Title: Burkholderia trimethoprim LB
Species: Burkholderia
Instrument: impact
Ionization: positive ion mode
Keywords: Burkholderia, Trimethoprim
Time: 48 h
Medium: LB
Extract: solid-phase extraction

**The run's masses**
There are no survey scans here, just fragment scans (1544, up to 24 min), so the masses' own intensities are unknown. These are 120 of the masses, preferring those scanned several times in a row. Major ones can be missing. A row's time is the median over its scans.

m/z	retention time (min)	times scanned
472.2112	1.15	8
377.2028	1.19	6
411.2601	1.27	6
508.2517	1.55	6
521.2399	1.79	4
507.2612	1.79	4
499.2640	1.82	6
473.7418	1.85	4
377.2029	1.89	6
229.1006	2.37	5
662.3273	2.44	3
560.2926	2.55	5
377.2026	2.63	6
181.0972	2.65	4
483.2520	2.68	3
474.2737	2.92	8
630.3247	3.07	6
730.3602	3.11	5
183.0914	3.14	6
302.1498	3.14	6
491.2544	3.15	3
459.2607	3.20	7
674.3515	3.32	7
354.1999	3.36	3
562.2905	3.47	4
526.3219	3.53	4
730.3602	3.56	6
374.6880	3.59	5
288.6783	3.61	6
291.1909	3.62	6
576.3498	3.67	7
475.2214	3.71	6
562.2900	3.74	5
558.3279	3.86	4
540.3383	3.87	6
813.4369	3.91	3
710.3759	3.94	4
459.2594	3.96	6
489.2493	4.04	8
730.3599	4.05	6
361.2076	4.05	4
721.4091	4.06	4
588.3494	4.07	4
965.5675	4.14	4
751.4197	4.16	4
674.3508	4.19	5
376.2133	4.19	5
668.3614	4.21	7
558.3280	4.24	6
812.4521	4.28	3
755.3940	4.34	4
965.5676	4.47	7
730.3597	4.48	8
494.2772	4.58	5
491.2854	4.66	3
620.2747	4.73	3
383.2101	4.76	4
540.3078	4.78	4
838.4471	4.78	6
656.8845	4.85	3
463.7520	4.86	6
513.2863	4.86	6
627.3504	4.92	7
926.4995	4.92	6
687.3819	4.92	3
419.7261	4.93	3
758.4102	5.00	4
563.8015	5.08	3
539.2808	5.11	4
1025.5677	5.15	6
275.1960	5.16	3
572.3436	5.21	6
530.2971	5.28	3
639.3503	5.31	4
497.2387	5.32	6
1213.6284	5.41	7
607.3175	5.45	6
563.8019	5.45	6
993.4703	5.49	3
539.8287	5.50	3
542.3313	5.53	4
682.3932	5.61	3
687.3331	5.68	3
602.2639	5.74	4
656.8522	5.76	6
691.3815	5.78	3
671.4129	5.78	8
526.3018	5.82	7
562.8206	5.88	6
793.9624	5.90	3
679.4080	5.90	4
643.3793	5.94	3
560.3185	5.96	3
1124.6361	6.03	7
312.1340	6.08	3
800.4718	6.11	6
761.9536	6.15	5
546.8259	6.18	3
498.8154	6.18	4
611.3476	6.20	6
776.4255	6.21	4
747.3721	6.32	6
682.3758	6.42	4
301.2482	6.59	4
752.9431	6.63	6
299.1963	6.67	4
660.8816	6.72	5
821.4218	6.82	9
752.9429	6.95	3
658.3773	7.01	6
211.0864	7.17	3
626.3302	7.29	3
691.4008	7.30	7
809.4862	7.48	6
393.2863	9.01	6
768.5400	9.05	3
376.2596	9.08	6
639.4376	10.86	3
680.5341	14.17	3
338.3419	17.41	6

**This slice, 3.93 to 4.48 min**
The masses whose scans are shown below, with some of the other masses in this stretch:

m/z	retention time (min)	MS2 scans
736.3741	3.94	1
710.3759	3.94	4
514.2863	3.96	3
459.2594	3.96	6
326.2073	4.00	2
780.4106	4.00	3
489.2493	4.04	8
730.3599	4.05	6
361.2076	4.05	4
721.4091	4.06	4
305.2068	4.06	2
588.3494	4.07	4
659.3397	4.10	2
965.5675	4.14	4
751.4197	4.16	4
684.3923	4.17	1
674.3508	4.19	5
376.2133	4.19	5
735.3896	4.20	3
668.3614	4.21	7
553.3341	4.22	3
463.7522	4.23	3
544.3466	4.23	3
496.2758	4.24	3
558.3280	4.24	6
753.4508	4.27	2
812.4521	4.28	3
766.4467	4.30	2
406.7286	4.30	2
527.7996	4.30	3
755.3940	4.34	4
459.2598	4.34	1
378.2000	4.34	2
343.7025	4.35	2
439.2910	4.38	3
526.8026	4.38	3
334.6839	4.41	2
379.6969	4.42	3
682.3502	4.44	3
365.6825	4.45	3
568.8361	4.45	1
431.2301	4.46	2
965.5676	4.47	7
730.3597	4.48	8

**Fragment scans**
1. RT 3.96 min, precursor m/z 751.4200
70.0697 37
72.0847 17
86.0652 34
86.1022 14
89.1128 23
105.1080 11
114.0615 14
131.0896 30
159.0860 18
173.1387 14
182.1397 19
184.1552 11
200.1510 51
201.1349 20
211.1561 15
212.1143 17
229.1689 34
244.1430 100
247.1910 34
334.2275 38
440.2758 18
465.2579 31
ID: Formula C41H51FN10O3 ([M+H]+), rings plus double bonds: 21. No structure assigned.
Peak formulas, by exact mass:
- 105.1080 = C6H14F+
- 182.1397 = C8H16N5+
- 184.1552 = C8H18N5+
- 200.1510 = C8H18N5O+
- 201.1349 = C8H17N4O2+
- 212.1143 = C8H14N5O2+
- 247.1910 = C14H23N4+
- 334.2275 = C22H28N3+

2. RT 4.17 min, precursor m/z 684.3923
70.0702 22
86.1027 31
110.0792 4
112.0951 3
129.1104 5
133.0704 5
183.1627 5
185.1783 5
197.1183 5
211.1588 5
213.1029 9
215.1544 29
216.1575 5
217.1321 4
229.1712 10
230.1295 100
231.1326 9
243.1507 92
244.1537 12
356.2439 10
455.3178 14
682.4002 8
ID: Ion formula C31H54N7O10+; adduct and structure open. A better scan would help confirm this.

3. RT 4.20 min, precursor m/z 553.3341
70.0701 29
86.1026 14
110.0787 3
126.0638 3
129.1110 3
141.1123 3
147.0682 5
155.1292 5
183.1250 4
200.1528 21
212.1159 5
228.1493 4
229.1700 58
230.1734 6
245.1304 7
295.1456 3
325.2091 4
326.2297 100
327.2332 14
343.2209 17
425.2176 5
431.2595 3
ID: Tentatively CCC(C)C(NC(=O)C(N)CC(N)=O)C(=O)N1CCCC1C(=O)N1CCCC1C(=O)NC(CC(C)C)C(=O)O or a related isomer (C26H44N6O7, [M+H]+). Estimated probability 0.52. Likely class: Polypeptides. A better scan would help confirm this.
Peak formulas, by exact mass:
- 155.1292 = C7H15N4+
- 183.1250 = C8H15N4O+
- 229.1700 = C15H21N2+
- 326.2297 = C13H32N3O6+
- 343.2209 = C15H29N5O4+•
- 425.2176 = C23H29N4O4+

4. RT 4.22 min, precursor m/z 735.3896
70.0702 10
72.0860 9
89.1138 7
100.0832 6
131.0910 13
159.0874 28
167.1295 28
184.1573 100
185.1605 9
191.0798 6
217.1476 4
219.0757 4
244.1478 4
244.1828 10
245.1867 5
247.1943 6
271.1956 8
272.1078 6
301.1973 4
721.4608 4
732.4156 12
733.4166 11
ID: Best formula C40H47FN10O3 as [M+H]+; not identified further.
Peak formulas, by exact mass:
- 159.0874 = C5H11N4O2+
- 244.1828 = C12H23FN3O+
- 245.1867 = C12H25N2O3+

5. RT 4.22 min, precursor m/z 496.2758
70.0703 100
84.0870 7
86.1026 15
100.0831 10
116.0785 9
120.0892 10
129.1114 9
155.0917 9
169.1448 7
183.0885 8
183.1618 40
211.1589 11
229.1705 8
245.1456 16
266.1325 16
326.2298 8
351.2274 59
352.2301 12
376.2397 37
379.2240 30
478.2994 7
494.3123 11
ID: Ion formula C23H38N5O7+; adduct and structure open. A better scan would help confirm this.

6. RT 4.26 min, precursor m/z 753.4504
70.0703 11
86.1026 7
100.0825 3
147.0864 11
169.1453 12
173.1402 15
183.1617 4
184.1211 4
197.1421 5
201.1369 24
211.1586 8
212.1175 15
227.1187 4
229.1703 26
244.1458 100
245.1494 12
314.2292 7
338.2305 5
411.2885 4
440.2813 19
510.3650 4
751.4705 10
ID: Ion C35H61N8O10+, likely [M+H]+ of C35H60N8O10; structure open. A better scan would help confirm this. Estimated probability 0.81.
Peak formulas, by exact mass:
- 169.1453 = C8H17N4+
- 173.1402 = C7H17N4O+
- 212.1175 = C13H14N3+
- 229.1703 = C15H21N2+
- 244.1458 = C16H20O2+•
- 314.2292 = C13H28N7O2+
- 338.2305 = C15H28N7O2+

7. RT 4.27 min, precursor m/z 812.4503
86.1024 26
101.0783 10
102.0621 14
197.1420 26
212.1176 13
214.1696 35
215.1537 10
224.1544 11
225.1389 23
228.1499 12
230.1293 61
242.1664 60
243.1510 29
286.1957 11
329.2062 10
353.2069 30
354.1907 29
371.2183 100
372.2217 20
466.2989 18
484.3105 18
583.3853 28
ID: Tentative composition C36H62N9O12+. A better scan would help confirm this. Estimated probability 0.72.
Peak formulas, by exact mass:
- 212.1176 = C13H14N3+
- 215.1537 = C14H19N2+
- 225.1389 = C15H17N2+
- 228.1499 = C14H18N3+
- 230.1293 = C13H16N3O+
- 242.1664 = C17H22O+•
- 353.2069 = C18H29N2O5+
- 354.1907 = C18H28NO6+
- 466.2989 = C18H40N7O7+

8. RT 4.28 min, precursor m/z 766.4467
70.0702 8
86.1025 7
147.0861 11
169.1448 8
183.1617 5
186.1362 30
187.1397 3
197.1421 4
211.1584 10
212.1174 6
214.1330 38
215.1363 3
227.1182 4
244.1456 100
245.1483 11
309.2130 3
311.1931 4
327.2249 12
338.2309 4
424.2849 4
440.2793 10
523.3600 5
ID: Ion C35H60N9O10+, likely [M+H]+ of C35H59N9O10; structure open. A better scan would help confirm this. Estimated probability 0.75.
Peak formulas, by exact mass:
- 169.1448 = C8H17N4+
- 212.1174 = C13H14N3+
- 244.1456 = C16H20O2+•
- 440.2793 = C27H38NO4+

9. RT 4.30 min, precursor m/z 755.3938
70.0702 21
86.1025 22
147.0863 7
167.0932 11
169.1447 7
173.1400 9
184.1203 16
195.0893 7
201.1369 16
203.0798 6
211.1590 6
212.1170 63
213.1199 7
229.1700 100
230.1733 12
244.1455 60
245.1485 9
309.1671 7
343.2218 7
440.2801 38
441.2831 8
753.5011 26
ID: Ion C33H55N8O12+, likely [M+H]+ of C33H54N8O12; structure open. A better scan would help confirm this. Estimated probability 0.86.
Peak formulas, by exact mass:
- 167.0932 = C7H11N4O+
- 169.1447 = C8H17N4+
- 173.1400 = C7H17N4O+
- 229.1700 = C15H21N2+
- 244.1455 = C14H18N3O+
- 440.2801 = C27H38NO4+

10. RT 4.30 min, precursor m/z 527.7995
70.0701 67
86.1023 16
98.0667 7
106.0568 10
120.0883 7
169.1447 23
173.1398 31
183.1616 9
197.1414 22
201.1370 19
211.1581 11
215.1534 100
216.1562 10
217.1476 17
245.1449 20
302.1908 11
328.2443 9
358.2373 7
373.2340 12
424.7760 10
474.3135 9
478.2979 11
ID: By mass alone: 173.1398 C7H17N4O+, 169.1447 C8H17N4+. Formula: undetermined. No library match.

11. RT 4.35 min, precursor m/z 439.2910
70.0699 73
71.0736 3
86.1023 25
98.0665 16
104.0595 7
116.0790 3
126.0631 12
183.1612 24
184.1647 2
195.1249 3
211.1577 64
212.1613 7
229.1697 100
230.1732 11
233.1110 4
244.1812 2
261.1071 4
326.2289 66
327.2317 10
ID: Ion formula C22H39N4O5+; adduct and structure open. A better scan would help confirm this.

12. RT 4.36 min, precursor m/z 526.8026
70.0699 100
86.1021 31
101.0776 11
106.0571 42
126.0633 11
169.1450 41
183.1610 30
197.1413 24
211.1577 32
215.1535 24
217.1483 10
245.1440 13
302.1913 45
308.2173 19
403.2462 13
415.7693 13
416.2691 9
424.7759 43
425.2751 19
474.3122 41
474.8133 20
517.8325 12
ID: By mass alone: 169.1450 C8H17N4+. Formula: undetermined. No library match.

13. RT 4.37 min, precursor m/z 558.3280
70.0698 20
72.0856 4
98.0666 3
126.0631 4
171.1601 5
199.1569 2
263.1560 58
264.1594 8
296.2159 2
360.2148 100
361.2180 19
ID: Likely CC(C)C(N)C(=O)NC(C(=O)N1CCCC1C(=O)N1CCCC1C(=O)NC(Cc1ccccc1)C(=O)O)C(C)C or a close isomer (C29H43N5O6, [M+H]+). Estimated probability 0.73. Likely class: Polypeptides. A better scan would help confirm this.
Peak formulas, by exact mass:
- 171.1601 = C8H19N4+
- 360.2148 = C19H28N4O3+•

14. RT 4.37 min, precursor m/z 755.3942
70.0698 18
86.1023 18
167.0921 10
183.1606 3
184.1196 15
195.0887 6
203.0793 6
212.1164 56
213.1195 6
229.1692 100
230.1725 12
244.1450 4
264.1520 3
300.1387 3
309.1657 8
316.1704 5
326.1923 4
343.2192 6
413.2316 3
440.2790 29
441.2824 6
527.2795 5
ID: Ion C33H55N8O12+, likely [M+H]+ of C33H54N8O12; structure open. Estimated probability 0.89. Likely class: Peptidomimetics. A better scan would help confirm this.
Peak formulas, by exact mass:
- 184.1196 = C7H14N5O+
- 195.0887 = C8H11N4O2+
- 212.1164 = C10H16N2O3+•
- 229.1692 = C15H21N2+
- 244.1450 = C14H18N3O+
- 309.1657 = C12H25N2O7+
- 326.1923 = C12H28N3O7+
- 440.2790 = C27H38NO4+

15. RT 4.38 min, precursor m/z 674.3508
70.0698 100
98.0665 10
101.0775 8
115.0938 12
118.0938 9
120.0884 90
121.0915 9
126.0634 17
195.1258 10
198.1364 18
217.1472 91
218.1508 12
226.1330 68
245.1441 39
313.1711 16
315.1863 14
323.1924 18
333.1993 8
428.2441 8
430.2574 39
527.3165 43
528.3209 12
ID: Tentative composition C32H48N7O9+. A better scan would help confirm this.

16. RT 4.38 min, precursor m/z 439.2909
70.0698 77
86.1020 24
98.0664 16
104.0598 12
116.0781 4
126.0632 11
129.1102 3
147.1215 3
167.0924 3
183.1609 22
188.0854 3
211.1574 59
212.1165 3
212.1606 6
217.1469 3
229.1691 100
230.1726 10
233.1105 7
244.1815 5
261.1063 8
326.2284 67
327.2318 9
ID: Ion formula C22H39N4O5+; adduct and structure open. A better scan would help confirm this.

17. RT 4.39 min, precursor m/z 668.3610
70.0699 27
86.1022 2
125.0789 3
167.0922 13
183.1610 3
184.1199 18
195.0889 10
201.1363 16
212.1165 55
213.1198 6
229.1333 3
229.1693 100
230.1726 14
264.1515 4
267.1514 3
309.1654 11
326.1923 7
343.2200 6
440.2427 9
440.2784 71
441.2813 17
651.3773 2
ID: Ion C30H50N7O10+, likely [M+H]+ of C30H49N7O10; structure open. A better scan would help confirm this. Estimated probability 0.92.
Peak formulas, by exact mass:
- 184.1199 = C7H14N5O+
- 212.1165 = C10H16N2O3+•
- 229.1693 = C15H21N2+
- 309.1654 = C12H25N2O7+
- 326.1923 = C12H28N3O7+
- 343.2200 = C12H31N4O7+
- 440.2427 = C26H34NO5+

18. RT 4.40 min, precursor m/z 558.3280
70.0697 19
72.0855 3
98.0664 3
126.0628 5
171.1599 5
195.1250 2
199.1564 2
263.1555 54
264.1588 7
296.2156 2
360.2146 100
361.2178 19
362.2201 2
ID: Tentatively CC(C)C(N)C(=O)NC(C(=O)N1CCCC1C(=O)N1CCCC1C(=O)NC(Cc1ccccc1)C(=O)O)C(C)C or a related isomer (C29H43N5O6, [M+H]+). Estimated probability 0.67. Likely class: Polypeptides. A better scan would help confirm this.
Peak formulas, by exact mass:
- 171.1599 = C8H19N4+
- 360.2146 = C16H30N3O6+ (C13H14N2 lost)

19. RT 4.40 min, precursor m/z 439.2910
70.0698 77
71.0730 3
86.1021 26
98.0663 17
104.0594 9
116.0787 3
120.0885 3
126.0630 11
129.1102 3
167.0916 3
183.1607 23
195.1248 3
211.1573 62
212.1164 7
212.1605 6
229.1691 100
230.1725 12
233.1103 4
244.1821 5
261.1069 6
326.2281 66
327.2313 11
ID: Ion formula C22H39N4O5+; adduct and structure open. A better scan would help confirm this.

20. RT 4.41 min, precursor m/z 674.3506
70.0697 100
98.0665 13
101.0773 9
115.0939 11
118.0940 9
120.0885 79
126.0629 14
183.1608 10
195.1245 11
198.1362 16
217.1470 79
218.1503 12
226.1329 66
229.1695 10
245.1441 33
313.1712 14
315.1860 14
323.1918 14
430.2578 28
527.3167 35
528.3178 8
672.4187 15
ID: Ion formula C32H48N7O9+; adduct and structure open. A better scan would help confirm this.

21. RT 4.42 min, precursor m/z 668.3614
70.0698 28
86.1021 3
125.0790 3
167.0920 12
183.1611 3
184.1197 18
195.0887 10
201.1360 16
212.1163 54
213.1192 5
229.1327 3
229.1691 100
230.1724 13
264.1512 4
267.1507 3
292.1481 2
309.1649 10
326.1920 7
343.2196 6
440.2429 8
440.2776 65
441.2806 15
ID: Ion C30H50N7O10+, likely [M+H]+ of C30H49N7O10; structure open. A better scan would help confirm this. Estimated probability 0.84.
Peak formulas, by exact mass:
- 184.1197 = C7H14N5O+
- 212.1163 = C10H16N2O3+•
- 229.1691 = C15H21N2+
- 326.1920 = C12H28N3O7+
- 343.2196 = C12H31N4O7+
- 440.2429 = C26H34NO5+
- 440.2776 = C23H34N7O2+

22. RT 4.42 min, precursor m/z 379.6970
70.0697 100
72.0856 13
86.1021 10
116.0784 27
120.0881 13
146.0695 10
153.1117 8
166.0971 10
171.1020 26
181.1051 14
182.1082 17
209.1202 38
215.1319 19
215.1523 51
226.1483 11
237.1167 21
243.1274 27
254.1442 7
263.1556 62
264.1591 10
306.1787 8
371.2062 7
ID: By mass alone: 171.1020 C9H15O3+, 166.0971 C8H12N3O+. Formula: undetermined. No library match.

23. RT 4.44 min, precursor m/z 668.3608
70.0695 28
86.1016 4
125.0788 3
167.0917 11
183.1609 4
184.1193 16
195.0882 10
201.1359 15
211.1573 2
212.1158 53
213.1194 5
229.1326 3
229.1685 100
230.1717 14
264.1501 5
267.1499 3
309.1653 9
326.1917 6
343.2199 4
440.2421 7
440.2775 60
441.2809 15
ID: Ion formula C30H50N7O10+; adduct and structure open. A better scan would help confirm this.

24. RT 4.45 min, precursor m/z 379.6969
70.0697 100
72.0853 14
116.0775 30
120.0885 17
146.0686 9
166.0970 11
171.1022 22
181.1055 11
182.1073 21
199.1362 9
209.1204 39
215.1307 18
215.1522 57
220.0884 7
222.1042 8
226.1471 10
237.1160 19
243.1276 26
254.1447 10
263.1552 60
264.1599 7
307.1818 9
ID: By mass alone: 171.1022 C9H15O3+, 166.0970 C8H12N3O+. Formula: undetermined. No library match.

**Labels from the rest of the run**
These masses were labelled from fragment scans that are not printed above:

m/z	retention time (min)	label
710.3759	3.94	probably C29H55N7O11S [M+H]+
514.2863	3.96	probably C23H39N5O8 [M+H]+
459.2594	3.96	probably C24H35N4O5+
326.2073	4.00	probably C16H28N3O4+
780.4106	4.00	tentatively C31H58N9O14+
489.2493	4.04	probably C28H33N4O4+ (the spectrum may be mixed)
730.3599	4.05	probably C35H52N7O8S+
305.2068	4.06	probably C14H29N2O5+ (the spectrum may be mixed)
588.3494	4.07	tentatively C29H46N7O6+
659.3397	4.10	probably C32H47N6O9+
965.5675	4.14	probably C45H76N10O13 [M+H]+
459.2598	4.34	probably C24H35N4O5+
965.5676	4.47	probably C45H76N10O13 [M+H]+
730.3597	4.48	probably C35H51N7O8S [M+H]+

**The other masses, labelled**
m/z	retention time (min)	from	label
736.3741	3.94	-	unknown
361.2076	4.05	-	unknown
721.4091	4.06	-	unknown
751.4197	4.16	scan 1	probably C41H51FN10O3 [M+H]+
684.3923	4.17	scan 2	probably C31H54N7O10+
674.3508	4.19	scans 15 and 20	tentatively C32H48N7O9+
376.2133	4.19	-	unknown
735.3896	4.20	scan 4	probably C40H47FN10O3 [M+H]+
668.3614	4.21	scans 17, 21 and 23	probably C30H49N7O10 [M+H]+
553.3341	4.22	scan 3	tentatively CCC(C)C(NC(=O)C(N)CC(N)=O)C(=O)N1CCCC1C(=O)N1CCCC1C(=O)NC(CC(C)C)C(=O)O or an isomer, C26H44N6O7 [M+H]+
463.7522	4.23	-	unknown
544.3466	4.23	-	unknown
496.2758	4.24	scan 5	probably C23H38N5O7+
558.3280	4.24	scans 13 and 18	likely CC(C)C(N)C(=O)NC(C(=O)N1CCCC1C(=O)N1CCCC1C(=O)NC(Cc1ccccc1)C(=O)O)C(C)C or an isomer, C29H43N5O6 [M+H]+
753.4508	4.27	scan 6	probably C35H60N8O10 [M+H]+
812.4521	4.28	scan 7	tentatively C36H62N9O12+
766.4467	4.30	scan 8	probably C35H59N9O10 [M+H]+
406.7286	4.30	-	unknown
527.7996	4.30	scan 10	unknown
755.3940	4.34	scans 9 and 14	probably C33H54N8O12 [M+H]+
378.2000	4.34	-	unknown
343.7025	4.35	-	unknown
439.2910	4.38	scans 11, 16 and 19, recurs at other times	probably C22H39N4O5+ (perhaps background, or a peak's tail)
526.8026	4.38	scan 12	unknown
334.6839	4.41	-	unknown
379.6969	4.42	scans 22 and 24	unknown
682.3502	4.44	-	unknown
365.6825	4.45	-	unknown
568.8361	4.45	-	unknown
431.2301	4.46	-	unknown